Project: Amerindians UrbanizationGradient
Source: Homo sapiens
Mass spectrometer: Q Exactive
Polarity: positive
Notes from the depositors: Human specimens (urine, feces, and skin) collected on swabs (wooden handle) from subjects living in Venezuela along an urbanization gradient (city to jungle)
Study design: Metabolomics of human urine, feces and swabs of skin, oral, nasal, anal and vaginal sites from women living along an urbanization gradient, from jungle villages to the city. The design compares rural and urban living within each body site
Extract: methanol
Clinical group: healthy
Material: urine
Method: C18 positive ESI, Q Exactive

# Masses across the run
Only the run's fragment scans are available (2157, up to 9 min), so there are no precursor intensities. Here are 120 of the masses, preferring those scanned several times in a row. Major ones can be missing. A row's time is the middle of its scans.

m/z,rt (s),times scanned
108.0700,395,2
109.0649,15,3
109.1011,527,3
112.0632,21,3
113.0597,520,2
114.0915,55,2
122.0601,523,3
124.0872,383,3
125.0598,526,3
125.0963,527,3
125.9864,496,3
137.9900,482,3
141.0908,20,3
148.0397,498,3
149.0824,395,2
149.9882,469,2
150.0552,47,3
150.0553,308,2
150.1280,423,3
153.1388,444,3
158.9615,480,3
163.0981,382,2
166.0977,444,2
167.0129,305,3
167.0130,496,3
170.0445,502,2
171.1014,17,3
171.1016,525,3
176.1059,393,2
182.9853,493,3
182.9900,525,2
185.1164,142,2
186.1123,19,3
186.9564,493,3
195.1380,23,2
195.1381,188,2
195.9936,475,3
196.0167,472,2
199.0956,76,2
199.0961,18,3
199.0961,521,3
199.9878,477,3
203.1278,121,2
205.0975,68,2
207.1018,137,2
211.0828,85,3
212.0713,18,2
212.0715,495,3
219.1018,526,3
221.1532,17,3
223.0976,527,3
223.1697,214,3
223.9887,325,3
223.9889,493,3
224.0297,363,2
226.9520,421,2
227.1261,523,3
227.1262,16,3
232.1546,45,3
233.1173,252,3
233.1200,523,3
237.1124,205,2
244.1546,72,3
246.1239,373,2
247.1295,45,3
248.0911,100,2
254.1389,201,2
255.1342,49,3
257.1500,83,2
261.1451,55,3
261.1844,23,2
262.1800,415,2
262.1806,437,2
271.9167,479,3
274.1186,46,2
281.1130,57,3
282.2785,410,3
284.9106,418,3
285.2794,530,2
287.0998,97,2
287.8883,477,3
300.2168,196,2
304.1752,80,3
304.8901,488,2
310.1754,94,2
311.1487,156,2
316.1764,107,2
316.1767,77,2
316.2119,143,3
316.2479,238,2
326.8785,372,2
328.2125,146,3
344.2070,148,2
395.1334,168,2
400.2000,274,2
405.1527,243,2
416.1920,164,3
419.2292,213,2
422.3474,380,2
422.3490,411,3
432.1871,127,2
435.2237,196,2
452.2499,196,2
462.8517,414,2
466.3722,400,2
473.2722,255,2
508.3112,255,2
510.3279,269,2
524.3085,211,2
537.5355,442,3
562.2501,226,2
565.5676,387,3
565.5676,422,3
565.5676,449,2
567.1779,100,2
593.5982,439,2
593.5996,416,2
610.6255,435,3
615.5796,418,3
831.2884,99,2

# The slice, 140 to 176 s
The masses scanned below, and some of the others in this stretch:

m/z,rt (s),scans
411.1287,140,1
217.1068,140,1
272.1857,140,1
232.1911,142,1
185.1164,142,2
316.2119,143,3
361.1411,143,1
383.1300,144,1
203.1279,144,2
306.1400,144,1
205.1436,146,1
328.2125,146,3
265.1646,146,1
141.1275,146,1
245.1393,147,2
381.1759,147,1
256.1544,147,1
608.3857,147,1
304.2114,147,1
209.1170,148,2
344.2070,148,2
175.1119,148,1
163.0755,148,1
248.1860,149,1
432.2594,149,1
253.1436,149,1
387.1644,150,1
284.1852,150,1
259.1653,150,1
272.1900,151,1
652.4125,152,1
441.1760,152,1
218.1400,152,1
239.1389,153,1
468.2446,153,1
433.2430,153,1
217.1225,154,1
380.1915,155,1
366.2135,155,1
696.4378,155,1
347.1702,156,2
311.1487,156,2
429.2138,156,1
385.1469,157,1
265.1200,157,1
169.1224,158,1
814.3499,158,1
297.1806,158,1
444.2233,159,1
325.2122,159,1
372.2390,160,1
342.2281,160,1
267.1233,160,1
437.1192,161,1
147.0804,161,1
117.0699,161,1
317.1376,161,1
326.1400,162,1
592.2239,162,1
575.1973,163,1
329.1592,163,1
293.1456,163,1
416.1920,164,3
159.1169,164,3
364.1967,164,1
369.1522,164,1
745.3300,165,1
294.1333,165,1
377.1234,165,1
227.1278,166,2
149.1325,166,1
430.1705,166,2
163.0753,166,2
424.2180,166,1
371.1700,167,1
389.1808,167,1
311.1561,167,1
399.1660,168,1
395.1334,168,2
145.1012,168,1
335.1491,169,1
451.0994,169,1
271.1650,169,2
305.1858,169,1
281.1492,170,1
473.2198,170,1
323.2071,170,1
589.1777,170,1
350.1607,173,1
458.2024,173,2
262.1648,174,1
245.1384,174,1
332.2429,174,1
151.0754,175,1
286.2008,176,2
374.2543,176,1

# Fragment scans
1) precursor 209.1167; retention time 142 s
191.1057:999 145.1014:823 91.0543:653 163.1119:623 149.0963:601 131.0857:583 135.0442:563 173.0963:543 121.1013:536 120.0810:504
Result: Precursor loses H2O to 191.1057, CH2O2 to 163.1119, C2H4O2 to 149.0963, CH2O2 + H2O to 145.1014. Small ions: 145.1014 C11H13+, 131.0857 C10H11+, 121.1013 C9H13+, 91.0543 C7H7+. Possible markers: 91.0543 (benzyl or tropylium). Formula: undetermined. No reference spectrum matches.

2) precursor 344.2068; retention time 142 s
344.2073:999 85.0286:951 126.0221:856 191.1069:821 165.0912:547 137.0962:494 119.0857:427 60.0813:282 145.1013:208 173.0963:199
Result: Lipid: CAR 10:2;O2 (C17H29NO6, [M+H]+).
Peaks:
  60.0813 = C3H10N+
  85.0286 = C4H5O2+
  119.0857 = C9H11+
  137.0962 = C9H13O+
  145.1013 = C11H13+
  165.0912 = C10H13O2+ (C7H17NO4 lost)
  173.0963 = C12H13O+
  344.2073 = C17H30NO6+ (precursor)

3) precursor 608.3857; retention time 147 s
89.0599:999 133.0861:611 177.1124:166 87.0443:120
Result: C26H54O14, [M+NH4]+: HO-PEG13-OH or an isomer (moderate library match). OCCOCCOCCOCCOCCOCCOCCOCCOCCOCCOCCOCCOCCO.
Peaks:
  87.0443 = C4H7O2+
  89.0599 = C4H9O2+
  133.0861 = C6H13O3+
  177.1124 = C8H17O4+

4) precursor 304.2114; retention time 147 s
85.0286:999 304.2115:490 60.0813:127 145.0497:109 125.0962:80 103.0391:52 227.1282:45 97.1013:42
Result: acylcarnitine; CAR 8:0;O; C15H29NO5; [M+H]+.
Peaks:
  60.0813 = C3H10N+
  85.0286 = C4H5O2+
  97.1013 = C7H13+
  103.0391 = C4H7O3+
  125.0962 = C8H13O+ (C7H17NO4 lost)
  145.0497 = C6H9O4+ (C9H21NO lost)
  227.1282 = C12H19O4+
  304.2115 = C15H30NO5+ (precursor)

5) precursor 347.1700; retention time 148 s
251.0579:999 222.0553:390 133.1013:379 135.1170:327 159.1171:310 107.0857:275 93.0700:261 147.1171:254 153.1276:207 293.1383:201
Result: Ion formula C16H27O8+; adduct and structure open. Estimated probability 0.93.
Peaks:
  93.0700 = C7H9+
  107.0857 = C8H11+
  133.1013 = C10H13+
  135.1170 = C10H15+
  147.1171 = C11H15+
  153.1276 = C10H17O+ (C6H10O7 lost)
  159.1171 = C12H15+
  293.1383 = C16H21O5+ (3 H2O lost)

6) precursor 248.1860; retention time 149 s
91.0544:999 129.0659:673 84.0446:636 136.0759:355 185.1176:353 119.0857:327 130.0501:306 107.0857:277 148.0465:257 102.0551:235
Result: Best ion formula, uncertain: C12H26NO4+. This ion alone may not settle the call. Estimated probability 0.75.
Peaks:
  91.0544 = C7H7+
  107.0857 = C8H11+
  119.0857 = C9H11+
  185.1176 = C10H17O3+

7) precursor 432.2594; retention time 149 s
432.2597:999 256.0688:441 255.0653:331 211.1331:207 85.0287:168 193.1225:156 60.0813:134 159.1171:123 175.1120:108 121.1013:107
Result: Best ion formula, uncertain: C21H38NO8+. This spectrum alone may not be enough to confirm it. Estimated probability 0.64.
Peaks:
  85.0287 = C4H5O2+
  121.1013 = C9H13+
  159.1171 = C12H15+
  175.1120 = C12H15O+
  193.1225 = C12H17O2+
  211.1331 = C12H19O3+
  432.2597 = C21H38NO8+ (precursor)

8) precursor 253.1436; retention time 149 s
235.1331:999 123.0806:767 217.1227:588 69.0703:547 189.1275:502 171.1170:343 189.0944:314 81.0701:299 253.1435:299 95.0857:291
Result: Ion formula C14H21O4+; adduct and structure open. Estimated probability 1.00.
Peaks:
  69.0703 = C5H9+ (C9H12O4 lost)
  81.0701 = C6H9+ (C8H12O4 lost)
  95.0857 = C7H11+ (C7H10O4 lost)
  123.0806 = C8H11O+ (C6H10O3 lost)
  171.1170 = C13H15+
  189.1275 = C13H17O+ (CH2O2 + H2O lost)
  217.1227 = C14H17O2+ (2 H2O lost)
  235.1331 = C14H19O3+ (H2O lost)
  253.1435 = C14H21O4+ (precursor)

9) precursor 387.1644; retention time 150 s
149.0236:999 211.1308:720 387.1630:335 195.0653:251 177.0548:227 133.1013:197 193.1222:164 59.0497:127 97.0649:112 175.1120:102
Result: Best ion formula, uncertain: C16H28NaO9+. This ion alone may not settle the call. Estimated probability 0.61.
Peaks:
  59.0497 = C3H7O+
  97.0649 = C6H9O+
  133.1013 = C10H13+
  149.0236 = C8H5O3+
  175.1120 = C12H15O+
  177.0548 = C10H9O3+
  193.1222 = C12H17O2+
  195.0653 = C10H11O4+
  211.1308 = C10H20NaO3+ (C6H8O6 lost)
  387.1630 = C16H28NaO9+ (precursor)

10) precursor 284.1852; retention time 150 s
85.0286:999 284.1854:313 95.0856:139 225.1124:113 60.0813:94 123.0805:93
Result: Level 3: CAR 8:2 | C15H25NO4 | [M+H]+. Double-bond position and branching are not determined.
Peaks:
  60.0813 = C3H10N+
  85.0286 = C4H5O2+ (C11H21NO2 lost)
  95.0856 = C7H11+ (C8H15NO4 lost)
  123.0805 = C8H11O+ (C7H15NO3 lost)
  225.1124 = C12H17O4+ (C3H9N lost)
  284.1854 = C15H26NO4+ (precursor)

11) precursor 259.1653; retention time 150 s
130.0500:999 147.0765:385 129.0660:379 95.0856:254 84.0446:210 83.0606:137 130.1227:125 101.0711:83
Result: Tentatively 4-methylhexanoylglutamine, CCC(C)CCC(=O)NC(CCC(N)=O)C(=O)O or a related isomer (C12H22N2O4, [M+H]+). Estimated probability 0.53.
Peaks:
  83.0606 = C4H7N2+ (C8H16O4 lost)
  84.0446 = C4H6NO+ (C8H17NO3 lost)
  95.0856 = C7H11+ (C5H12N2O4 lost)
  101.0711 = C4H9N2O+ (C8H14O3 lost)
  129.0660 = C5H9N2O2+ (C7H14O2 lost)
  130.0500 = C5H8NO3+ (C7H15NO lost)
  130.1227 = C7H16NO+ (C5H7NO3 lost)
  147.0765 = C5H11N2O3+ (C7H12O lost)

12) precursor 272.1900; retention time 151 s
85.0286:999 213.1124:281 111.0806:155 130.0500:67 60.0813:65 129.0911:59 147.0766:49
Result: Small ions: 60.0813 C3H10N+. Formula: undetermined. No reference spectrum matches.

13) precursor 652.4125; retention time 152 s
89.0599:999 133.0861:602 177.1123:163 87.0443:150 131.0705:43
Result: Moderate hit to HO-PEG14-OH, OCCOCCOCCOCCOCCOCCOCCOCCOCCOCCOCCOCCOCCOCCO; C28H58O15 as [M+NH4]+. The formula is firmer than the structure.
Peaks:
  87.0443 = C4H7O2+
  89.0599 = C4H9O2+
  131.0705 = C6H11O3+
  133.0861 = C6H13O3+
  177.1123 = C8H17O4+

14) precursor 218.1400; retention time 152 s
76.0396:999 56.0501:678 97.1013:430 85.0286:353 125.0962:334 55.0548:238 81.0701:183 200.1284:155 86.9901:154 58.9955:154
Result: Ion formula C10H20NO4+; adduct and structure open. Estimated probability 1.00.
Peaks:
  55.0548 = C4H7+ (C6H13NO4 lost)
  56.0501 = C3H6N+ (C7H14O4 lost)
  76.0396 = C2H6NO2+ (C8H14O2 lost)
  81.0701 = C6H9+ (C4H11NO4 lost)
  85.0286 = C4H5O2+ (C6H15NO2 lost)
  97.1013 = C7H13+ (C3H7NO4 lost)
  125.0962 = C8H13O+ (C2H7NO3 lost)
  200.1284 = C10H18NO3+ (H2O lost)

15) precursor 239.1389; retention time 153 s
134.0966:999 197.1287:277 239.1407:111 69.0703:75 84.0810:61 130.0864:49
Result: Likely formula C12H18N2O3 ([M+H]+, ion C12H19N2O3+). Estimated probability 0.96. Likely class: Carboxylic acids and derivatives.
Possible structures for C12H18N2O3 [M+H]+ (probability):
  CC(=O)NC(CCCCn1cccc1)C(=O)O (in silico) (0.20)
  other (0.80)
Peaks:
  69.0703 = C5H9+ (C7H10N2O3 lost)
  84.0810 = C5H10N+ (C7H9NO3 lost)
  130.0864 = C6H12NO2+ (C6H7NO lost)
  134.0966 = C9H12N+ (C3H7NO3 lost)
  197.1287 = C10H17N2O2+ (C2H2O lost)
  239.1407 = C12H19N2O3+ (precursor)

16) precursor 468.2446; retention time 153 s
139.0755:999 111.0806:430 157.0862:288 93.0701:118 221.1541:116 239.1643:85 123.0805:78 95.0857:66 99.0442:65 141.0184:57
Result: Likely formula C20H34O11 ([M+NH4]+, ion C20H38NO11+). Estimated probability 0.99.
Peaks:
  93.0701 = C7H9+
  95.0857 = C7H11+
  99.0442 = C5H7O2+
  111.0806 = C7H11O+
  123.0805 = C8H11O+
  139.0755 = C8H11O2+
  141.0184 = C6H5O4+
  157.0862 = C8H13O3+
  221.1541 = C14H21O2+
  239.1643 = C14H23O3+

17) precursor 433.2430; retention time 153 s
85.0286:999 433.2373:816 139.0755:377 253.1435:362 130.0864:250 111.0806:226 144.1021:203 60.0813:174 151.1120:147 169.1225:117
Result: Small ions: 85.0286 C4H5O2+, 60.0813 C3H10N+. Possible markers: 85.0286 (the acylcarnitine marker). Formula: undetermined. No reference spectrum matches.

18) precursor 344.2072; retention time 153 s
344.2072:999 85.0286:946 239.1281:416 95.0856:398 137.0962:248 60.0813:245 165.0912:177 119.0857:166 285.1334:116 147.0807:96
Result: Fragments are those of a acylcarnitine. Mass fits CAR 10:2;O2, C17H29NO6, as [M+H]+.
Peaks:
  60.0813 = C3H10N+
  85.0286 = C4H5O2+
  95.0856 = C7H11+
  119.0857 = C9H11+
  137.0962 = C9H13O+
  147.0807 = C10H11O+
  165.0912 = C10H13O2+ (C7H17NO4 lost)
  239.1281 = C13H19O4+ (C4H11NO2 lost)
  285.1334 = C14H21O6+ (C3H9N lost)
  344.2072 = C17H30NO6+ (precursor)

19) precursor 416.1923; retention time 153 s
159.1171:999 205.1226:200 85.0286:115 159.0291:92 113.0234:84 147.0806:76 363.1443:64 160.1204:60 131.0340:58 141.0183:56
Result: Likely formula C19H26O9 ([M+NH4]+, ion C19H30NO9+). Estimated probability 1.00.
Peaks:
  85.0286 = C4H5O2+
  113.0234 = C5H5O3+
  131.0340 = C5H7O4+
  141.0183 = C6H5O4+
  147.0806 = C10H11O+
  159.0291 = C6H7O5+
  159.1171 = C12H15+
  205.1226 = C13H17O2+
  363.1443 = C19H23O7+ (2 H2O + NH3 lost)

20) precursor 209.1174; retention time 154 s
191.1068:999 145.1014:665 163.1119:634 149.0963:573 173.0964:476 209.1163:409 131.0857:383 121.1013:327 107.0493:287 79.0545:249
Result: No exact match. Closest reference: 12,15-dihydroxy-7-methyl-8-oxabicyclo[11.3.0]hexadeca-2,10-dien-9-one, CC1CCCC=CC2CC(O)CC2C(O)C=CC(=O)O1 ([M+H-H2O]+ 263.1642), shifted by -54.0470 (-C4H6). (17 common, 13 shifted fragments) Ion formula C12H17O3+. The link is tentative.
Peaks:
  79.0545 = C6H7+ (C6H10O3 lost)
  107.0493 = C7H7O+ (C5H10O2 lost)
  121.1013 = C9H13+ (C3H4O3 lost)
  131.0857 = C10H11+ (C2H6O3 lost)
  145.1014 = C11H13+ (CH2O2 + H2O lost)
  149.0963 = C10H13O+ (C2H4O2 lost)
  163.1119 = C11H15O+ (CH2O2 lost)
  173.0964 = C12H13O+ (2 H2O lost)
  191.1068 = C12H15O2+ (H2O lost)
  209.1163 = C12H17O3+ (precursor)

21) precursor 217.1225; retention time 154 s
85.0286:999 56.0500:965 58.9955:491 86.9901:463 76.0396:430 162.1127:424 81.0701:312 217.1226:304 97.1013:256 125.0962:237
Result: Best ion formula, uncertain: C14H17O2+.

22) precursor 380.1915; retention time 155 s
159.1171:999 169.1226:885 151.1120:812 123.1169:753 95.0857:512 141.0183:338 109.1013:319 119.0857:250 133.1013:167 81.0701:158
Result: Likely formula C16H26O9 ([M+NH4]+, ion C16H30NO9+). Estimated probability 0.94.
Peaks:
  81.0701 = C6H9+
  95.0857 = C7H11+
  109.1013 = C8H13+
  119.0857 = C9H11+
  123.1169 = C9H15+
  133.1013 = C10H13+
  141.0183 = C6H5O4+
  151.1120 = C10H15O+
  159.1171 = C12H15+
  169.1226 = C10H17O2+

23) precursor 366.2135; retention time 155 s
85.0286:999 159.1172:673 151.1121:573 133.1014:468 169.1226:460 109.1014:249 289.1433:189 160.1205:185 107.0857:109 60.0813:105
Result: Small ions: 159.1172 C12H15+, 151.1121 C10H15O+, 133.1014 C10H13+, 109.1014 C8H13+, 107.0857 C8H11+, 85.0286 C4H5O2+, 60.0813 C3H10N+. Possible markers: 85.0286 (the acylcarnitine marker). Candidate ion formulas, none certain: C16H32NO8+, score 0.23. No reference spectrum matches.

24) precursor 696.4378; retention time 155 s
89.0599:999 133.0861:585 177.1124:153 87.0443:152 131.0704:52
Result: [M+NH4]+ of C30H62O16, probably HO-PEG15-OH, OCCOCCOCCOCCOCCOCCOCCOCCOCCOCCOCCOCCOCCOCCOCCO. Estimated probability 0.89.
Possible structures for C30H62O16 [M+NH4]+ (probability):
  HO-PEG15-OH, OCCOCCOCCOCCOCCOCCOCCOCCOCCOCCOCCOCCOCCOCCOCCO (0.89)
  other (0.11)
Peaks:
  87.0443 = C4H7O2+
  89.0599 = C4H9O2+
  131.0704 = C6H11O3+
  133.0861 = C6H13O3+
  177.1124 = C8H17O4+

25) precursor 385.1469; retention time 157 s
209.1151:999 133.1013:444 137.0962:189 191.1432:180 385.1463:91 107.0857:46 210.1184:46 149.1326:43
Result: Comes out with scan 22, and together they fit one molecule, C16H26O9, as [M+NH4]+ there and [M+Na]+ here. That would make the ion C16H26NaO9+.
Peaks:
  107.0857 = C8H11+
  133.1013 = C10H13+
  137.0962 = C9H13O+
  149.1326 = C11H17+
  191.1432 = C13H19O+ (C3H7NaO8 lost)
  209.1151 = C10H18NaO3+ (C6H8O6 lost)
  385.1463 = C16H26NaO9+ (precursor)

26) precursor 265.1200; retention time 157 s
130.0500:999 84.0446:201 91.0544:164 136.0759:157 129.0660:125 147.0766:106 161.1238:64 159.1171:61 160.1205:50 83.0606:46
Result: Neutral formula C13H16N2O4 ([M+H]+); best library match Phenylacetylglutamine, SMILES NC(=O)CCC(NC(=O)Cc1ccccc1)C(=O)O. A positional isomer or stereoisomer could give the same spectrum.
Peaks:
  83.0606 = C4H7N2+ (C9H10O4 lost)
  84.0446 = C4H6NO+ (C9H11NO3 lost)
  91.0544 = C7H7+ benzyl/tropylium
  129.0660 = C5H9N2O2+ (C8H8O2 lost)
  130.0500 = C5H8NO3+ (C8H9NO lost)
  136.0759 = C8H10NO+ (C5H7NO3 lost)
  147.0766 = C5H11N2O3+ (C8H6O lost)

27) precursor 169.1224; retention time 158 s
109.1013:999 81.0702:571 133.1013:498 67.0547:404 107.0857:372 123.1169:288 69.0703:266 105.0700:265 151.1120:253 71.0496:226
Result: Ion formula C10H17O2+; adduct and structure open. Estimated probability 1.00.
Peaks:
  67.0547 = C5H7+ (C5H10O2 lost)
  69.0703 = C5H9+ (C5H8O2 lost)
  71.0496 = C4H7O+ (C6H10O lost)
  81.0702 = C6H9+ (C4H8O2 lost)
  105.0700 = C8H9+
  107.0857 = C8H11+ (C2H6O2 lost)
  109.1013 = C8H13+ (C2H4O2 lost)
  123.1169 = C9H15+ (CH2O2 lost)
  133.1013 = C10H13+ (2 H2O lost)
  151.1120 = C10H15O+ (H2O lost)

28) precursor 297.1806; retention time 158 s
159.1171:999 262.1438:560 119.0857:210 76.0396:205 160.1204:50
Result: Likely formula C15H21NO4 ([M+NH4]+, ion C15H25N2O4+). Estimated probability 0.95.
Possible structures for C15H21NO4 [M+NH4]+ (probability):
  CC(C(=O)NCC(=O)O)c1ccc(CC(C)(C)O)cc1 (in silico) (0.15)
  other (0.85)
Peaks:
  76.0396 = C2H6NO2+
  119.0857 = C9H11+ (C6H14N2O4 lost)
  159.1171 = C12H15+ (C3H10N2O4 lost)
  262.1438 = C15H20NO3+ (H2O + NH3 lost)

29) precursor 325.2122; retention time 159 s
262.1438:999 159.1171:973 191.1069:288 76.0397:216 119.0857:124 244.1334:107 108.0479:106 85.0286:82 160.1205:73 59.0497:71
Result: Best ion formula, uncertain: C17H29N2O4+. Estimated probability 0.63.
Peaks:
  59.0497 = C3H7O+
  76.0397 = C2H6NO2+
  85.0286 = C4H5O2+
  119.0857 = C9H11+
  159.1171 = C12H15+ (C5H14N2O4 lost)
  191.1069 = C12H15O2+ (C5H14N2O2 lost)
  244.1334 = C15H18NO2+
  262.1438 = C15H20NO3+

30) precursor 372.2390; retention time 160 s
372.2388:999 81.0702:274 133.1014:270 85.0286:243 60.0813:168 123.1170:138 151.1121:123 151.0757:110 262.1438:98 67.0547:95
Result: Level 3: CAR 12:2;O2 | C19H33NO6 | [M+H]+.
Peaks:
  60.0813 = C3H10N+
  67.0547 = C5H7+
  81.0702 = C6H9+
  85.0286 = C4H5O2+
  123.1170 = C9H15+
  133.1014 = C10H13+
  151.0757 = C9H11O2+
  151.1121 = C10H15O+
  372.2388 = C19H34NO6+ (precursor)

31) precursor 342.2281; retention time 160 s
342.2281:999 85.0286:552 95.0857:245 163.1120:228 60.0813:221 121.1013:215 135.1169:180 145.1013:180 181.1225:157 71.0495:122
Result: CAR 11:2;O, C18H31NO5, [M+H]+; acylcarnitine by its class-specific fragments.
Peaks:
  60.0813 = C3H10N+
  71.0495 = C4H7O+
  85.0286 = C4H5O2+
  95.0857 = C7H11+
  121.1013 = C9H13+
  135.1169 = C10H15+
  145.1013 = C11H13+
  163.1120 = C11H15O+ (C7H17NO4 lost)
  181.1225 = C11H17O2+ (C7H15NO3 lost)
  342.2281 = C18H32NO5+ (precursor)

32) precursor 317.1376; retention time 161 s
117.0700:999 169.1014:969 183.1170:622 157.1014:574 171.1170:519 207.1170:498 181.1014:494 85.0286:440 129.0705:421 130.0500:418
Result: Small ions: 171.1170 C13H15+, 169.1014 C13H13+, 157.1014 C12H13+, 130.0500 C5H8NO3+, 129.0705 C10H9+, 117.0700 C9H9+, 85.0286 C4H5O2+. Formula: undetermined. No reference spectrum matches.

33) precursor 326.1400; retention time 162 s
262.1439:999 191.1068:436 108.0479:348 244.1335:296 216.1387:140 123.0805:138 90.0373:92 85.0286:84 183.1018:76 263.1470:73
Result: Best ion formula, uncertain: C19H20NO4+. A better scan would help confirm this.

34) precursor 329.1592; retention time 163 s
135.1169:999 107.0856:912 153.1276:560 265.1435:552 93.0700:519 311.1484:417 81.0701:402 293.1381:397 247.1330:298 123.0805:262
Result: Ion formula C16H25O7+; adduct and structure open. Estimated probability 0.98.
Peaks:
  81.0701 = C6H9+
  93.0700 = C7H9+
  107.0856 = C8H11+
  123.0805 = C8H11O+
  135.1169 = C10H15+ (C6H10O7 lost)
  153.1276 = C10H17O+ (C6H8O6 lost)
  247.1330 = C15H19O3+
  265.1435 = C15H21O4+ (CH2O2 + H2O lost)
  293.1381 = C16H21O5+ (2 H2O lost)
  311.1484 = C16H23O6+ (H2O lost)

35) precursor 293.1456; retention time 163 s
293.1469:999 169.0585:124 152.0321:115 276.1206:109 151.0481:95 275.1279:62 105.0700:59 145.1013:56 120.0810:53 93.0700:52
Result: Best ion formula, uncertain: C13H22N2NaO4+. A better scan would help confirm this. Estimated probability 0.64.
Peaks:
  93.0700 = C7H9+
  105.0700 = C8H9+ (C5H13N2NaO4 lost)
  120.0810 = C8H10N+ (C5H12NNaO4 lost)
  145.1013 = C11H13+
  151.0481 = C5H8N2NaO2+ (C8H14O2 lost)
  152.0321 = C5H7NNaO3+ (C8H15NO lost)
  169.0585 = C5H10N2NaO3+ (C8H12O lost)
  276.1206 = C13H19NNaO4+ (NH3 lost)
  293.1469 = C13H22N2NaO4+ (precursor)

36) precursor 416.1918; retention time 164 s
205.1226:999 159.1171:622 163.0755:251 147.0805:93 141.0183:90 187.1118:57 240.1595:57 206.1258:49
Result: Likely formula C19H26O9 ([M+NH4]+, ion C19H30NO9+). Estimated probability 1.00.
Peaks:
  141.0183 = C6H5O4+
  147.0805 = C10H11O+
  159.1171 = C12H15+
  163.0755 = C10H11O2+
  187.1118 = C13H15O+
  205.1226 = C13H17O2+
  240.1595 = C13H22NO3+ (C6H8O6 lost)

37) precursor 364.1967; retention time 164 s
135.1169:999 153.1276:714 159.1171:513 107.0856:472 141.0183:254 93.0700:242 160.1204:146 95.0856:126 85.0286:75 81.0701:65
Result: Likely formula C16H26O8 ([M+NH4]+, ion C16H30NO8+). Estimated probability 0.97.
Peaks:
  81.0701 = C6H9+
  85.0286 = C4H5O2+
  93.0700 = C7H9+
  95.0856 = C7H11+
  107.0856 = C8H11+
  135.1169 = C10H15+
  141.0183 = C6H5O4+
  153.1276 = C10H17O+
  159.1171 = C12H15+

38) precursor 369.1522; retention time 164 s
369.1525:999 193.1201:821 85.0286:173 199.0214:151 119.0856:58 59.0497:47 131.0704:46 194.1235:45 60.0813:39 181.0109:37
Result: Comes out with scan 37, and the two masses fit one molecule, C16H26O8, as [M+NH4]+ there and [M+Na]+ here. The ion is then C16H26NaO8+.
Peaks:
  59.0497 = C3H7O+
  85.0286 = C4H5O2+
  119.0856 = C9H11+
  131.0704 = C6H11O3+
  181.0109 = C6H6NaO5+ (C10H20O3 lost)
  193.1201 = C10H18NaO2+ (C6H8O6 lost)
  199.0214 = C6H8NaO6+ (C10H18O2 lost)
  369.1525 = C16H26NaO8+ (precursor)

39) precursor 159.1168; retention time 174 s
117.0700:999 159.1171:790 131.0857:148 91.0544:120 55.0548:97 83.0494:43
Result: Ion formula C12H15+; adduct and structure open. May be an in-source fragment. Estimated probability 0.99.
Peaks:
  55.0548 = C4H7+ (C8H8 lost)
  91.0544 = C7H7+ (C5H8 lost)
  117.0700 = C9H9+ (C3H6 lost)
  131.0857 = C10H11+ (C2H4 lost)
  159.1171 = C12H15+ (precursor)

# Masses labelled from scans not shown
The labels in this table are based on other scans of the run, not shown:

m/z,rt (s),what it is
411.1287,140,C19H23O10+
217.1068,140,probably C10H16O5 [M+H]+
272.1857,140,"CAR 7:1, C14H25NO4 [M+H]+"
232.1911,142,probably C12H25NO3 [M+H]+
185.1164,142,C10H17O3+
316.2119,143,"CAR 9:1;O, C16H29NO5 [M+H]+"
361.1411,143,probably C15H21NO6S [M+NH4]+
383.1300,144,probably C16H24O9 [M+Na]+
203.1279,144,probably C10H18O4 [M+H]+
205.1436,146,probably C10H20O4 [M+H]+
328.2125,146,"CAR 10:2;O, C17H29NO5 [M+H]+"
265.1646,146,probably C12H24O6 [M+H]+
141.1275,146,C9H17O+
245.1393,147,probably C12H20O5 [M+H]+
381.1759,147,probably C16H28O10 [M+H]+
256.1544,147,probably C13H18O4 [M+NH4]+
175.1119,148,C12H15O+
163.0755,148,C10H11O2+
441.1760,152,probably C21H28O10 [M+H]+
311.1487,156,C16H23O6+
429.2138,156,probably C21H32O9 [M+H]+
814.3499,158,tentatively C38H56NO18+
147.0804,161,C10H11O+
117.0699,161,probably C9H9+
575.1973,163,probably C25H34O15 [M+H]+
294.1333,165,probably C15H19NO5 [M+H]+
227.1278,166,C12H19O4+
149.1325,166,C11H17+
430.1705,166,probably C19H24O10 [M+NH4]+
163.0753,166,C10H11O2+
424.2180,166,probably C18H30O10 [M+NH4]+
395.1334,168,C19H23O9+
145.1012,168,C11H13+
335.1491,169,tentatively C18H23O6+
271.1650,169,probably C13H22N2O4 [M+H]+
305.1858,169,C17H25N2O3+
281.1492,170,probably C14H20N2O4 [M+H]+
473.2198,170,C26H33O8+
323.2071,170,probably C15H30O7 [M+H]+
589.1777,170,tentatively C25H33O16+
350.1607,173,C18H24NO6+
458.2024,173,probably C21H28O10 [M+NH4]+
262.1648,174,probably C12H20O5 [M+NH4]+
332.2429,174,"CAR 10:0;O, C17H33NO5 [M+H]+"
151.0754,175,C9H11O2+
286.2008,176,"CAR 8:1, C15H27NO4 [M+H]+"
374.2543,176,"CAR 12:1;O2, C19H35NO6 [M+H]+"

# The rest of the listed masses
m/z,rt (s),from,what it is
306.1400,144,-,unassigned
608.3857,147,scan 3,"tentatively HO-PEG13-OH or an isomer, C26H54O14 [M+NH4]+, usually a lab contaminant"
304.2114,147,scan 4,"CAR 8:0;O, C15H29NO5 [M+H]+"
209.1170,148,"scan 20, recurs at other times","C12H17O3+ (perhaps background, or a peak's tail)"
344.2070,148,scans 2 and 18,"CAR 10:2;O2, C17H29NO6 [M+H]+"
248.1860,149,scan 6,tentatively C12H26NO4+
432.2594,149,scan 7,tentatively C21H38NO8+
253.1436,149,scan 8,C14H21O4+
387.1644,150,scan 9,tentatively C16H28NaO9+
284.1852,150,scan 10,"CAR 8:2, C15H25NO4 [M+H]+"
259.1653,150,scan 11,"tentatively 4-methylhexanoylglutamine or an isomer, C12H22N2O4 [M+H]+"
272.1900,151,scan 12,unassigned
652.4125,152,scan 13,"tentatively HO-PEG14-OH or an isomer, C28H58O15 [M+NH4]+, usually a lab contaminant"
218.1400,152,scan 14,C10H20NO4+
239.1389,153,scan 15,probably C12H18N2O3 [M+H]+
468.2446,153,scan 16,probably C20H34O11 [M+NH4]+
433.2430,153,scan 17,unassigned
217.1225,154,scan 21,tentatively C14H17O2+
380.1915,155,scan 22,probably C16H26O9 [M+NH4]+
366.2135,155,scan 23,unassigned
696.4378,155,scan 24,"likely HO-PEG15-OH, C30H62O16 [M+NH4]+, usually a lab contaminant"
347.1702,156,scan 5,C16H27O8+
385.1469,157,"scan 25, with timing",probably [M+Na]+ of the molecule that gives 380.1915 (C16H26O9)
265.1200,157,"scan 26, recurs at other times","putatively Phenylacetylglutamine, C13H16N2O4 [M+H]+ (perhaps background, or a peak's tail)"
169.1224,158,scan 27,C10H17O2+
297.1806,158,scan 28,probably C15H21NO4 [M+NH4]+
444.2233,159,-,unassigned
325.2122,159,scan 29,tentatively C17H29N2O4+
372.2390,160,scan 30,"CAR 12:2;O2, C19H33NO6 [M+H]+"
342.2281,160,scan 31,"CAR 11:2;O, C18H31NO5 [M+H]+"
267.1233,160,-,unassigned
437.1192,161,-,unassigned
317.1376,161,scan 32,unassigned
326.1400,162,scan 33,tentatively C19H20NO4+
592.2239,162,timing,probably [M+NH4]+ of the molecule that gives 575.1973 (C25H34O15)
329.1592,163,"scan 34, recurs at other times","C16H25O7+ (perhaps background, or a peak's tail)"
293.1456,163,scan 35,tentatively C13H22N2NaO4+
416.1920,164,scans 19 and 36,probably C19H26O9 [M+NH4]+
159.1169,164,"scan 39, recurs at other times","C12H15+ (perhaps background, or a peak's tail)"
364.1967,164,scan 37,probably C16H26O8 [M+NH4]+
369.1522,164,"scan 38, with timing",probably [M+Na]+ of the molecule that gives 364.1967 (C16H26O8)
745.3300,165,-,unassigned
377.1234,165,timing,probably [M+H-2H2O]+ of the molecule that gives 430.1705 (C19H24O10)
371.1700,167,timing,probably [M+H-2H2O]+ of the molecule that gives 424.2180 (C18H30O10)
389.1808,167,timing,probably [M+H-H2O]+ of the molecule that gives 424.2180 (C18H30O10)
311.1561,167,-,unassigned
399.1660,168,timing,probably [M+H]+ of the molecule that gives 416.1920 (C19H26O9)
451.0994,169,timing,probably [M+K]+ of the molecule that gives 430.1705 (C19H24O10)
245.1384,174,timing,probably [M+H]+ of the molecule that gives 262.1648 (C12H20O5)

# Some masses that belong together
- At 155 s, 2 masses probably come from one molecule, C16H26O9: 380.1915 [M+NH4]+ and 385.1469 [M+Na]+.
- At 163 s, 2 masses probably come from one molecule, C25H34O15: 575.1973 [M+H]+ and 592.2239 [M+NH4]+.
- At 164 s, 2 masses probably come from one molecule, C19H26O9: 416.1920 [M+NH4]+ and 399.1660 [M+H]+.
- At 164 s, 2 masses probably come from one molecule, C16H26O8: 364.1967 [M+NH4]+ and 369.1522 [M+Na]+.
- At 166 s, 3 masses probably come from one molecule, C19H24O10: 430.1705 [M+NH4]+, 451.0994 [M+K]+ and 377.1234 [M+H-2H2O]+.
- At 166 s, 3 masses probably come from one molecule, C18H30O10: 424.2180 [M+NH4]+, 389.1808 [M+H-H2O]+ and 371.1700 [M+H-2H2O]+.
- At 174 s, 2 masses probably come from one molecule, C12H20O5: 262.1648 [M+NH4]+ and 245.1384 [M+H]+.